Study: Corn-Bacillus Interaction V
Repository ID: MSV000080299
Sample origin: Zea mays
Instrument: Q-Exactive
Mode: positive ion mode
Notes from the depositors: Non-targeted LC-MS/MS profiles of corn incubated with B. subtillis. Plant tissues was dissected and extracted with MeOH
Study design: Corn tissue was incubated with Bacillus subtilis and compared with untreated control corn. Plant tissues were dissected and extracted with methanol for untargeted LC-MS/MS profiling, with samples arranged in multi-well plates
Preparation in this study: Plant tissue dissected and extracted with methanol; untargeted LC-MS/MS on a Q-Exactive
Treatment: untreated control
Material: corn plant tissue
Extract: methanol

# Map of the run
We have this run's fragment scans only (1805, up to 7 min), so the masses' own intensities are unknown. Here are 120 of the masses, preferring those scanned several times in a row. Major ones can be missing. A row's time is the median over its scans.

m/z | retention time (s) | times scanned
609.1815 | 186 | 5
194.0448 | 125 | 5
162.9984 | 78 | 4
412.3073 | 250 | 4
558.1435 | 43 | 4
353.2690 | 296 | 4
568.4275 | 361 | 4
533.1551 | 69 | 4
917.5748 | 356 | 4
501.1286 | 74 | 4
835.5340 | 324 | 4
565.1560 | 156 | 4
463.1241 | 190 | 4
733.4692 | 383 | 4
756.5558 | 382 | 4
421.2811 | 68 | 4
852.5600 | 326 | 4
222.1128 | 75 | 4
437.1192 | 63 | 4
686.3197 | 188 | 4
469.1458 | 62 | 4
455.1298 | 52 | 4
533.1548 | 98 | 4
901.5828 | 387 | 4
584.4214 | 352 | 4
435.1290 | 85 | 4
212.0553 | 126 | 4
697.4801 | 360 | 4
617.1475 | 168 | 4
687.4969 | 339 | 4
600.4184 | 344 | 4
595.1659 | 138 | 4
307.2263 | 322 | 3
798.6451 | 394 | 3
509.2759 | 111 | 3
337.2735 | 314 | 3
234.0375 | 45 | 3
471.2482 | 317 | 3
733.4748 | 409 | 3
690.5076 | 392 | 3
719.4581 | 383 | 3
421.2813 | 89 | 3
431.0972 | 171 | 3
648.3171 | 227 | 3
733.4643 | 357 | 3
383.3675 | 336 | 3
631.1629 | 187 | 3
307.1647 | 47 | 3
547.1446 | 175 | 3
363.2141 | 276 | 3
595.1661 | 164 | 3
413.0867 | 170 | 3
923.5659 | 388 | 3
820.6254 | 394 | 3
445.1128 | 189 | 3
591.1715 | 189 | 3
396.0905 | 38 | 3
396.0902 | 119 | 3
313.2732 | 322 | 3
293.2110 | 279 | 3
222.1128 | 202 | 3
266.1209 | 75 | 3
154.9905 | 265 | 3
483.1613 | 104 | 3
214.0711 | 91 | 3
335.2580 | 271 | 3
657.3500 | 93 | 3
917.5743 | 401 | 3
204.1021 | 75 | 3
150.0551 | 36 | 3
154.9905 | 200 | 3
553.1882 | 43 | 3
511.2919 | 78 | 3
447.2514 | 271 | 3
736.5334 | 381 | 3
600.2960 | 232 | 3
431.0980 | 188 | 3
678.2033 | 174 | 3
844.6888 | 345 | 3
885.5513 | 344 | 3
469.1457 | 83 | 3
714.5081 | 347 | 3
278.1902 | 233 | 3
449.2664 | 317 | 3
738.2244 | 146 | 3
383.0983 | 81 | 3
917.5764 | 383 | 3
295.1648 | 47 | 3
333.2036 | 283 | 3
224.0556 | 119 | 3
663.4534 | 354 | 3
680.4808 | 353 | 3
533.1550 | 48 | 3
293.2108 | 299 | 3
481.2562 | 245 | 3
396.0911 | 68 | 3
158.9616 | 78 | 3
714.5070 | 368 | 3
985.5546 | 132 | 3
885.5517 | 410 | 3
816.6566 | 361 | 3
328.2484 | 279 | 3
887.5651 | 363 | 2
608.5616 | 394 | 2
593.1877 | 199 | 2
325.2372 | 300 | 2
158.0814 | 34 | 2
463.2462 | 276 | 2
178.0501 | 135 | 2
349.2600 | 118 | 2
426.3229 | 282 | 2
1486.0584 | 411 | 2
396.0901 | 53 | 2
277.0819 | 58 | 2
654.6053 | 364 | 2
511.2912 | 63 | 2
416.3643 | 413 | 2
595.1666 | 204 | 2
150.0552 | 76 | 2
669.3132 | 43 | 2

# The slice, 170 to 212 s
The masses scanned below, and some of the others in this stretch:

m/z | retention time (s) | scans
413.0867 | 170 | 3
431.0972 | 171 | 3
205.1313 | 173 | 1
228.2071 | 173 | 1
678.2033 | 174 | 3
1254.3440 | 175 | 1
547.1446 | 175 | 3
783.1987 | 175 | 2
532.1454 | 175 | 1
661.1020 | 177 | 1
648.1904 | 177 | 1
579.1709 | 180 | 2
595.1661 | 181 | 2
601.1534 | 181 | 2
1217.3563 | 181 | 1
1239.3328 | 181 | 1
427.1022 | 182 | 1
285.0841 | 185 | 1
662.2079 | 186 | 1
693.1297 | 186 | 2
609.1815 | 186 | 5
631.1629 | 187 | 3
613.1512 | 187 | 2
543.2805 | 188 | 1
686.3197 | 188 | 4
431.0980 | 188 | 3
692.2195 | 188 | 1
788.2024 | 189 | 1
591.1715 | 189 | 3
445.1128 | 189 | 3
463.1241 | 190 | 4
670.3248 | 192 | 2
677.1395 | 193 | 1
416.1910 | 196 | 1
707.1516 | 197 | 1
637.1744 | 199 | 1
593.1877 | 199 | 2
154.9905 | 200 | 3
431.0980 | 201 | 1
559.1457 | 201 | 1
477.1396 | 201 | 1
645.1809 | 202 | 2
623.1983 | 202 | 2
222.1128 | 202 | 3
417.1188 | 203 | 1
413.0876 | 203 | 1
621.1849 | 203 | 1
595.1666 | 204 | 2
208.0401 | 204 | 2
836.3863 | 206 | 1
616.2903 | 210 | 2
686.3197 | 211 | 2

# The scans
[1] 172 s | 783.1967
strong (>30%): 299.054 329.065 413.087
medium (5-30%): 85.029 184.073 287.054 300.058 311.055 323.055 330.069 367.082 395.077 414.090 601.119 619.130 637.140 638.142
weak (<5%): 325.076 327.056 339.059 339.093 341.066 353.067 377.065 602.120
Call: Ion C34H39O21+, likely [M+H]+ of C34H38O21; structure open. (p = 0.87).
Assigned peaks: 637.140 = C28H29O17+; 619.130 = C28H27O16+; 601.119 = C28H25O15+; 413.087 = C21H17O9+; 395.077 = C21H15O8+; 377.065 = C21H13O7+; 367.082 = C20H15O7+; 353.067 = C19H13O7+; 341.066 = C18H13O7+; 339.093 = C12H19O11+; 329.065 = C17H13O7+; 327.056 = C10H15O12+; 325.076 = C11H17O11+; 323.055 = C18H11O6+; 311.055 = C17H11O6+; 299.054 = C16H11O6+; 287.054 = C15H11O6+; 85.029 = C4H5O2+

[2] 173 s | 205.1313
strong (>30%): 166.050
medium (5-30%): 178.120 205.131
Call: Tentative composition C10H18N2NaO+. Some main peaks are unassigned, so the spectrum may be mixed.

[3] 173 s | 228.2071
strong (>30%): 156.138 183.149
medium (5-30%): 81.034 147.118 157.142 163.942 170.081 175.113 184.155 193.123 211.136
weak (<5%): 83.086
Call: Tentative composition C12H26N3O+. This scan alone may not settle the call. (p = 0.84).
Assigned peaks: 183.149 = C10H19N2O+ loss of C2H7N; 156.138 = C9H18NO+ loss of C3H8N2; 83.086 = C6H11+; 81.034 = C5H5O+

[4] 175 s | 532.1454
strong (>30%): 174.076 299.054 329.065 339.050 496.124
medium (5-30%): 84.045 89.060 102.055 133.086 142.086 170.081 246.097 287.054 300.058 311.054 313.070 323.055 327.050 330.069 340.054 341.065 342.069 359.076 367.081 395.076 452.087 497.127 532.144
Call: Ion C25H26NO12+, likely [M+H]+ of C25H25NO12; structure open. (p = 0.77).
Assigned peaks: 532.144 = C25H26NO12+ (precursor); 496.124 = C25H22NO10+ loss of 2 H2O; 395.076 = C21H15O8+; 367.081 = C20H15O7+; 359.076 = C18H15O8+; 341.065 = C18H13O7+; 339.050 = C18H11O7+; 329.065 = C17H13O7+; 327.050 = C17H11O7+; 323.055 = C18H11O6+; 313.070 = C17H13O6+; 311.054 = C17H11O6+; 299.054 = C16H11O6+; 287.054 = C15H11O6+; 246.097 = C10H16NO6+; 174.076 = C7H12NO4+; 170.081 = C8H12NO3+; 142.086 = C7H12NO2+; 133.086 = C6H13O3+; 102.055 = C4H8NO2+; 89.060 = C4H9O2+; 84.045 = C4H6NO+

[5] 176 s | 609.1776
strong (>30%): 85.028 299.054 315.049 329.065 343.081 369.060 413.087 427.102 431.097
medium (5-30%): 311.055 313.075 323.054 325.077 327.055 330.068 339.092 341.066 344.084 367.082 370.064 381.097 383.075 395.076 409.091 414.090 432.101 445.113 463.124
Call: Ion C28H33O15+, likely [M+H]+ of C28H32O15; structure open. (p = 0.74).
Assigned peaks: 463.124 = C22H23O11+; 445.113 = C22H21O10+; 431.097 = C21H19O10+; 427.102 = C22H19O9+; 413.087 = C21H17O9+; 383.075 = C20H15O8+; 381.097 = C21H17O7+; 369.060 = C19H13O8+; 367.082 = C20H15O7+; 343.081 = C18H15O7+; 341.066 = C18H13O7+; 339.092 = C12H19O11+; 329.065 = C17H13O7+; 327.055 = C10H15O12+; 325.077 = C11H17O11+; 323.054 = C18H11O6+; 315.049 = C16H11O7+; 313.075 = C10H17O11+; 311.055 = C17H11O6+; 299.054 = C16H11O6+; 85.028 = C4H5O2+

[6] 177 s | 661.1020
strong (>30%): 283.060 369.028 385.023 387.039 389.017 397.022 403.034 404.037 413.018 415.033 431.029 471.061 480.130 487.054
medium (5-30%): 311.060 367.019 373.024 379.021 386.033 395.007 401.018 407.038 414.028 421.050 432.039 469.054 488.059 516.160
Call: Formula candidates: C27H26NaO18+ 0.36.

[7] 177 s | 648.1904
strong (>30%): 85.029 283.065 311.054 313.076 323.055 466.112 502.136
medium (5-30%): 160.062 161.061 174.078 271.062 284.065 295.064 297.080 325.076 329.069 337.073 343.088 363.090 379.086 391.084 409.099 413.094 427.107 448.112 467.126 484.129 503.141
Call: Low-mass fragments fit 85.029 C4H5O2+.

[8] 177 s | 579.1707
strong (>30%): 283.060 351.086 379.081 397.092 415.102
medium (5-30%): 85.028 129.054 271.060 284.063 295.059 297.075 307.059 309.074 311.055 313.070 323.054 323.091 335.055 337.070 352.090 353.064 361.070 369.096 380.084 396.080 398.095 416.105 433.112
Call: Likely isovitexin 2''-O-rhamnoside, CC1OC(OC2C(c3c(O)cc4oc(-c5ccc(O)cc5)cc(=O)c4c3O)OC(CO)C(O)C2O)C(O)C(O)C1O or a close isomer (C27H30O14, [M+H]+). (p = 0.70).
Assigned peaks: 433.112 = C21H21O10+; 415.102 = C21H19O9+; 397.092 = C21H17O8+; 369.096 = C20H17O7+; 353.064 = C19H13O7+; 351.086 = C20H15O6+; 337.070 = C19H13O6+; 323.091 = C19H15O5+; 323.054 = C18H11O6+; 313.070 = C17H13O6+; 311.055 = C17H11O6+; 309.074 = C18H13O5+; 307.059 = C18H11O5+; 297.075 = C17H13O5+; 295.059 = C17H11O5+; 283.060 = C16H11O5+; 271.060 = C15H11O5+; 129.054 = C6H9O3+; 85.028 = C4H5O2+

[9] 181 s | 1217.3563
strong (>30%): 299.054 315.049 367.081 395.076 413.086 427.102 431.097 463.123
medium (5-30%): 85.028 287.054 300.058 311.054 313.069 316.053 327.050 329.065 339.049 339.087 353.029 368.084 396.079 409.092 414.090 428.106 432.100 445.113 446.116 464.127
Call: The ion is C56H65O30+. (p = 0.96).
Assigned peaks: 463.123 = C22H23O11+; 445.113 = C22H21O10+; 431.097 = C21H19O10+; 427.102 = C22H19O9+; 413.086 = C21H17O9+; 409.092 = C22H17O8+; 395.076 = C21H15O8+; 367.081 = C20H15O7+; 339.087 = C19H15O6+; 339.049 = C18H11O7+; 329.065 = C17H13O7+; 327.050 = C17H11O7+; 315.049 = C16H11O7+; 311.054 = C17H11O6+; 299.054 = C16H11O6+; 287.054 = C15H11O6+; 85.028 = C4H5O2+

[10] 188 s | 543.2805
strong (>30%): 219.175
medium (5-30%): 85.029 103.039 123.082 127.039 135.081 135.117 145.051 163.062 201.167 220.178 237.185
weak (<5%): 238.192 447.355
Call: Ion C27H43O11+, likely [M+H]+ of C27H42O11; structure open. (p = 0.93).
Assigned peaks: 237.185 = C15H25O2+; 219.175 = C15H23O+; 135.117 = C10H15+; 135.081 = C9H11O+; 127.039 = C6H7O3+; 103.039 = C4H7O3+; 85.029 = C4H5O2+

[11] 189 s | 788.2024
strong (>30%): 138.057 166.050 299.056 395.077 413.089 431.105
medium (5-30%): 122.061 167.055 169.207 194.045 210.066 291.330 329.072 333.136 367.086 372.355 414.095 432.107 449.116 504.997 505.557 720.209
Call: Tentative composition C36H38NO19+. (p = 0.80).
Assigned peaks: 449.116 = C14H25O16+; 413.089 = C21H17O9+; 395.077 = C21H15O8+; 367.086 = C13H19O12+; 329.072 = C10H17O12+; 299.056 = C16H11O6+; 194.045 = C9H8NO4+; 166.050 = C8H8NO3+

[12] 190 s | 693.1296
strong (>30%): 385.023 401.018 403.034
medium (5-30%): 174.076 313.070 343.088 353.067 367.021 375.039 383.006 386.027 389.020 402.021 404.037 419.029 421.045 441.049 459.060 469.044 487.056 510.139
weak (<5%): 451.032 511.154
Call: Formula only (level 4): C30H28O19, [M+H]+.
Assigned peaks: 487.056 = C15H19O18+; 469.044 = C15H17O17+; 459.060 = C14H19O17+; 441.049 = C14H17O16+; 421.045 = C11H17O17+; 419.029 = C11H15O17+; 403.034 = C11H15O16+; 401.018 = C11H13O16+; 389.020 = C10H13O16+; 385.023 = C11H13O15+; 375.039 = C10H15O15+; 353.067 = C19H13O7+; 343.088 = C11H19O12+; 313.070 = C17H13O6+

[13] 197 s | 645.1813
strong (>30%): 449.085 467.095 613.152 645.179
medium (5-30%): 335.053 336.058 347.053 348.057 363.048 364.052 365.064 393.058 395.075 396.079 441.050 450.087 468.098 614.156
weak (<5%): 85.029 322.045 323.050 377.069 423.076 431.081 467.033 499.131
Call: Ion C29H34NaO15+, likely [M+Na]+ of C29H34O15; structure open. (p = 0.95). Class: Flavonoids.
Assigned peaks: 645.179 = C29H34NaO15+ (precursor); 613.152 = C28H30NaO14+ loss of CH4O; 467.095 = C22H20NaO10+; 449.085 = C22H18NaO9+; 393.058 = C19H14NaO8+; 377.069 = C12H18NaO12+; 363.048 = C18H12NaO7+; 347.053 = C18H12NaO6+; 335.053 = C17H12NaO6+; 85.029 = C4H5O2+

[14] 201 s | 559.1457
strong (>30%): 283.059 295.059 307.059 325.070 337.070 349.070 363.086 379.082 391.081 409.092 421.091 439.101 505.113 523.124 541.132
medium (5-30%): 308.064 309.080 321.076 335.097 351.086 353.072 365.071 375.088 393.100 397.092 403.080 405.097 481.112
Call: Tentative composition C27H27O13+. (p = 0.78).
Assigned peaks: 541.132 = C27H25O12+ loss of H2O; 523.124 = C27H23O11+ loss of 2 H2O; 505.113 = C27H21O10+ loss of 3 H2O; 481.112 = C25H21O10+ loss of C2H6O3; 439.101 = C23H19O9+; 421.091 = C23H17O8+; 409.092 = C22H17O8+; 405.097 = C23H17O7+; 397.092 = C21H17O8+; 391.081 = C22H15O7+; 379.082 = C21H15O7+; 375.088 = C22H15O6+; 365.071 = C13H17O12+; 363.086 = C21H15O6+; 353.072 = C12H17O12+; 351.086 = C20H15O6+; 349.070 = C20H13O6+; 337.070 = C19H13O6+; 335.097 = C13H19O10+; 325.070 = C18H13O6+; 321.076 = C19H13O5+; 307.059 = C18H11O5+; 295.059 = C17H11O5+; 283.059 = C16H11O5+
Chance of each structure for C27H30O15 [M+H-2H2O]+: Vicenin 2, O=c1cc(-c2ccc(O)cc2)oc2c(C3OC(CO)C(O)C(O)C3O)c(O)c(C3OC(CO)C(O)C(O)C3O)c(O)c12: 0.08; O=c1c(-c2ccc(O)cc2)coc2c(C3OC(CO)C(O)C(O)C3O)c(O)c(C3OC(CO)C(O)C(O)C3O)c(O)c12: 0.07; something else: 0.85

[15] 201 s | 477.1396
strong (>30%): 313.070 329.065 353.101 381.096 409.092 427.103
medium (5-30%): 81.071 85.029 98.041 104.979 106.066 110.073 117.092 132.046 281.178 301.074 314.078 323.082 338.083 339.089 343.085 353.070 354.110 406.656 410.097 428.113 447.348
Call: Ion C23H25O11+, likely [M+H]+ of C23H24O11; structure open. (p = 0.97).
Assigned peaks: 427.103 = C22H19O9+; 409.092 = C22H17O8+; 381.096 = C21H17O7+; 353.101 = C20H17O6+; 329.065 = C17H13O7+; 314.078 = C17H14O6+•; 313.070 = C17H13O6+; 117.092 = C6H13O2+; 85.029 = C4H5O2+; 81.071 = C6H9+

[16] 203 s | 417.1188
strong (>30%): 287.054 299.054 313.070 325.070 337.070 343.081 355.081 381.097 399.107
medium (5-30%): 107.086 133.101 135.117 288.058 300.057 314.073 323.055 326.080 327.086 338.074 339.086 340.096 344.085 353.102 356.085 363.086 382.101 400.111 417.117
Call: Tentatively CC1OC(c2c(O)cc(O)c3c(=O)cc(-c4ccc(O)c(O)c4)oc23)CC(O)C1O or a related isomer (C21H20O9, [M+H]+). (p = 0.51). Class: Flavonoids.
Assigned peaks: 417.117 = C21H21O9+ (precursor); 399.107 = C21H19O8+ loss of H2O; 381.097 = C21H17O7+ loss of 2 H2O; 363.086 = C21H15O6+ loss of 3 H2O; 355.081 = C19H15O7+ loss of C2H6O2; 353.102 = C20H17O6+ loss of CH2O2 + H2O; 343.081 = C18H15O7+ loss of C3H6O2; 339.086 = C19H15O6+ loss of C2H6O3; 337.070 = C19H13O6+; 327.086 = C18H15O6+ loss of C3H6O3; 325.070 = C18H13O6+ loss of C3H8O3; 323.055 = C18H11O6+; 313.070 = C17H13O6+; 299.054 = C16H11O6+; 287.054 = C15H11O6+; 135.117 = C10H15+; 133.101 = C10H13+; 107.086 = C8H11+
Chance of each structure for C21H20O9 [M+H]+: CC1OC(c2c(O)cc(O)c3c(=O)cc(-c4ccc(O)c(O)c4)oc23)CC(O)C1O: 0.13; CC1OC(c2c(O)cc3oc(-c4ccc(O)c(O)c4)cc(=O)c3c2O)CC(O)C1O: 0.04; something else: 0.83

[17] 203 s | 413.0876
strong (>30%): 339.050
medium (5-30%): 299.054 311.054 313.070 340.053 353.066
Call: Tentative composition C21H17O9+. May be an in-source fragment. (p = 0.83).
Assigned peaks: 353.066 = C19H13O7+ loss of C2H4O2; 339.050 = C18H11O7+ loss of C3H6O2; 313.070 = C17H13O6+; 311.054 = C17H11O6+; 299.054 = C16H11O6+

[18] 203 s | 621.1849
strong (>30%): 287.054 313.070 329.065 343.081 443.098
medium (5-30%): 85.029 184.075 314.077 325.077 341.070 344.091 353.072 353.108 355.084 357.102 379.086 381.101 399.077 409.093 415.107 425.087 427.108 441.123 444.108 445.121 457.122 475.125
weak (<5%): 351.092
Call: Losses from the precursor: C6H10O4 to 475.125. Low-mass fragments fit 85.029 C4H5O2+.

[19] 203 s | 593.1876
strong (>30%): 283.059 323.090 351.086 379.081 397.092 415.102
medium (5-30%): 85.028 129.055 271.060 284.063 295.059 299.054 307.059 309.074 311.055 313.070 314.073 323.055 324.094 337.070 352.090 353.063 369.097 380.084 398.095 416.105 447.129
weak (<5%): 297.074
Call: Ion C28H33O14+, likely [M+H]+ of C28H32O14; structure open. (p = 0.98).
Assigned peaks: 447.129 = C22H23O10+; 415.102 = C21H19O9+; 397.092 = C21H17O8+; 369.097 = C20H17O7+; 351.086 = C20H15O6+; 337.070 = C19H13O6+; 323.090 = C19H15O5+; 323.055 = C18H11O6+; 313.070 = C17H13O6+; 311.055 = C17H11O6+; 309.074 = C18H13O5+; 307.059 = C18H11O5+; 299.054 = C16H11O6+; 297.074 = C17H13O5+; 295.059 = C17H11O5+; 283.059 = C16H11O5+; 271.060 = C15H11O5+; 129.055 = C6H9O3+; 85.028 = C4H5O2+

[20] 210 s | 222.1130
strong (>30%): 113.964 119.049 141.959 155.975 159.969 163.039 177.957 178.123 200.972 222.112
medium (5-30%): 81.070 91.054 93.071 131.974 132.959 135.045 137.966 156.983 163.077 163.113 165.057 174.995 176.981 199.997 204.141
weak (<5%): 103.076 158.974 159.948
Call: Tentative composition C12H16NO3+. This scan alone may not settle the call. Some main peaks are unassigned, so the spectrum may be mixed.

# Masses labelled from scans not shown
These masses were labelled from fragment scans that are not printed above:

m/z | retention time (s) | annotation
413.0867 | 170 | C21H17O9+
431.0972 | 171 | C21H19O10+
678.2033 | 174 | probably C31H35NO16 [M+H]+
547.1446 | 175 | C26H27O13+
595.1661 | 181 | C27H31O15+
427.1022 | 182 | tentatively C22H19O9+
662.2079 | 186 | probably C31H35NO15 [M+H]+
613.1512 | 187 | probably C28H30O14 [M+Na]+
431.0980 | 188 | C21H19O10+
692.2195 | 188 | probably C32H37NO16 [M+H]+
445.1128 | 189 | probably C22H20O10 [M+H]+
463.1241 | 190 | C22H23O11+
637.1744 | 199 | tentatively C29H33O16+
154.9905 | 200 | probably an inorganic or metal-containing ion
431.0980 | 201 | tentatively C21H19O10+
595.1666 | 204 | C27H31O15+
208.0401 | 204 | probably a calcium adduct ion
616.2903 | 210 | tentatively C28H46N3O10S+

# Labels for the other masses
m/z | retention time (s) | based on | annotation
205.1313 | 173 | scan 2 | tentatively C10H18N2NaO+ (the spectrum may be mixed)
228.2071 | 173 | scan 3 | tentatively C12H26N3O+
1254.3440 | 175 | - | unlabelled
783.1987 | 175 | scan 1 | probably C34H38O21 [M+H]+
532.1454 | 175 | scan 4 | probably C25H25NO12 [M+H]+
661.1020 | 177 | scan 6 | unlabelled
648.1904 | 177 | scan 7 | unlabelled
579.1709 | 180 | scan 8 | likely isovitexin 2''-O-rhamnoside or an isomer, C27H30O14 [M+H]+
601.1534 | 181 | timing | probably [M+Na]+ of the molecule that gives 579.1709 (likely isovitexin 2''-O-rhamnoside or an isomer)
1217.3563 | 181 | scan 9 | C56H65O30+
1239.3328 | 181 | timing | probably [2M+Na]+ of the molecule that gives 609.1815 (C28H32O15)
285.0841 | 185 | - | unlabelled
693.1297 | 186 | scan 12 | probably C30H28O19 [M+H]+
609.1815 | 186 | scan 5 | probably C28H32O15 [M+H]+
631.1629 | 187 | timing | probably [M+Na]+ of the molecule that gives 609.1815 (C28H32O15)
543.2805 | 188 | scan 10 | probably C27H42O11 [M+H]+
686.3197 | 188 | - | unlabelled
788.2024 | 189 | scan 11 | tentatively C36H38NO19+
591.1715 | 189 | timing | probably [M+H-H2O]+ of the molecule that gives 609.1815 (C28H32O15)
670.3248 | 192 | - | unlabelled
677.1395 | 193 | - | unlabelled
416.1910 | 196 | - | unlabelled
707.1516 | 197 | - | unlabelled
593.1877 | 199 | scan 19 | probably C28H32O14 [M+H]+
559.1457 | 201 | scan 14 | tentatively C27H27O13+
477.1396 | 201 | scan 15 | probably C23H24O11 [M+H]+
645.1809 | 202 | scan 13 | probably C29H34O15 [M+Na]+
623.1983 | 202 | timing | probably [M+H]+ of the molecule that gives 645.1809 (C29H34O15)
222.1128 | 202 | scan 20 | tentatively C12H16NO3+ (the spectrum may be mixed)
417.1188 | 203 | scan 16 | tentatively CC1OC(c2c(O)cc(O)c3c(=O)cc(-c4ccc(O)c(O)c4)oc23)CC(O)C1O or an isomer, C21H20O9 [M+H]+
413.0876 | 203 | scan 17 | tentatively C21H17O9+
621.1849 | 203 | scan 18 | unlabelled
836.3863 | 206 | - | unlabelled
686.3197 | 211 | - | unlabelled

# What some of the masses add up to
- At 180 s, 2 masses probably come from one molecule, likely isovitexin 2''-O-rhamnoside or an isomer (C27H30O14): 579.1709 [M+H]+ and 601.1534 [M+Na]+.
- At 186 s, 4 masses probably come from one molecule, C28H32O15: 609.1815 [M+H]+, 631.1629 [M+Na]+, 591.1715 [M+H-H2O]+ and 1239.3328 [2M+Na]+.
- At 202 s, 2 masses probably come from one molecule, C29H34O15: 645.1809 [M+Na]+ and 623.1983 [M+H]+.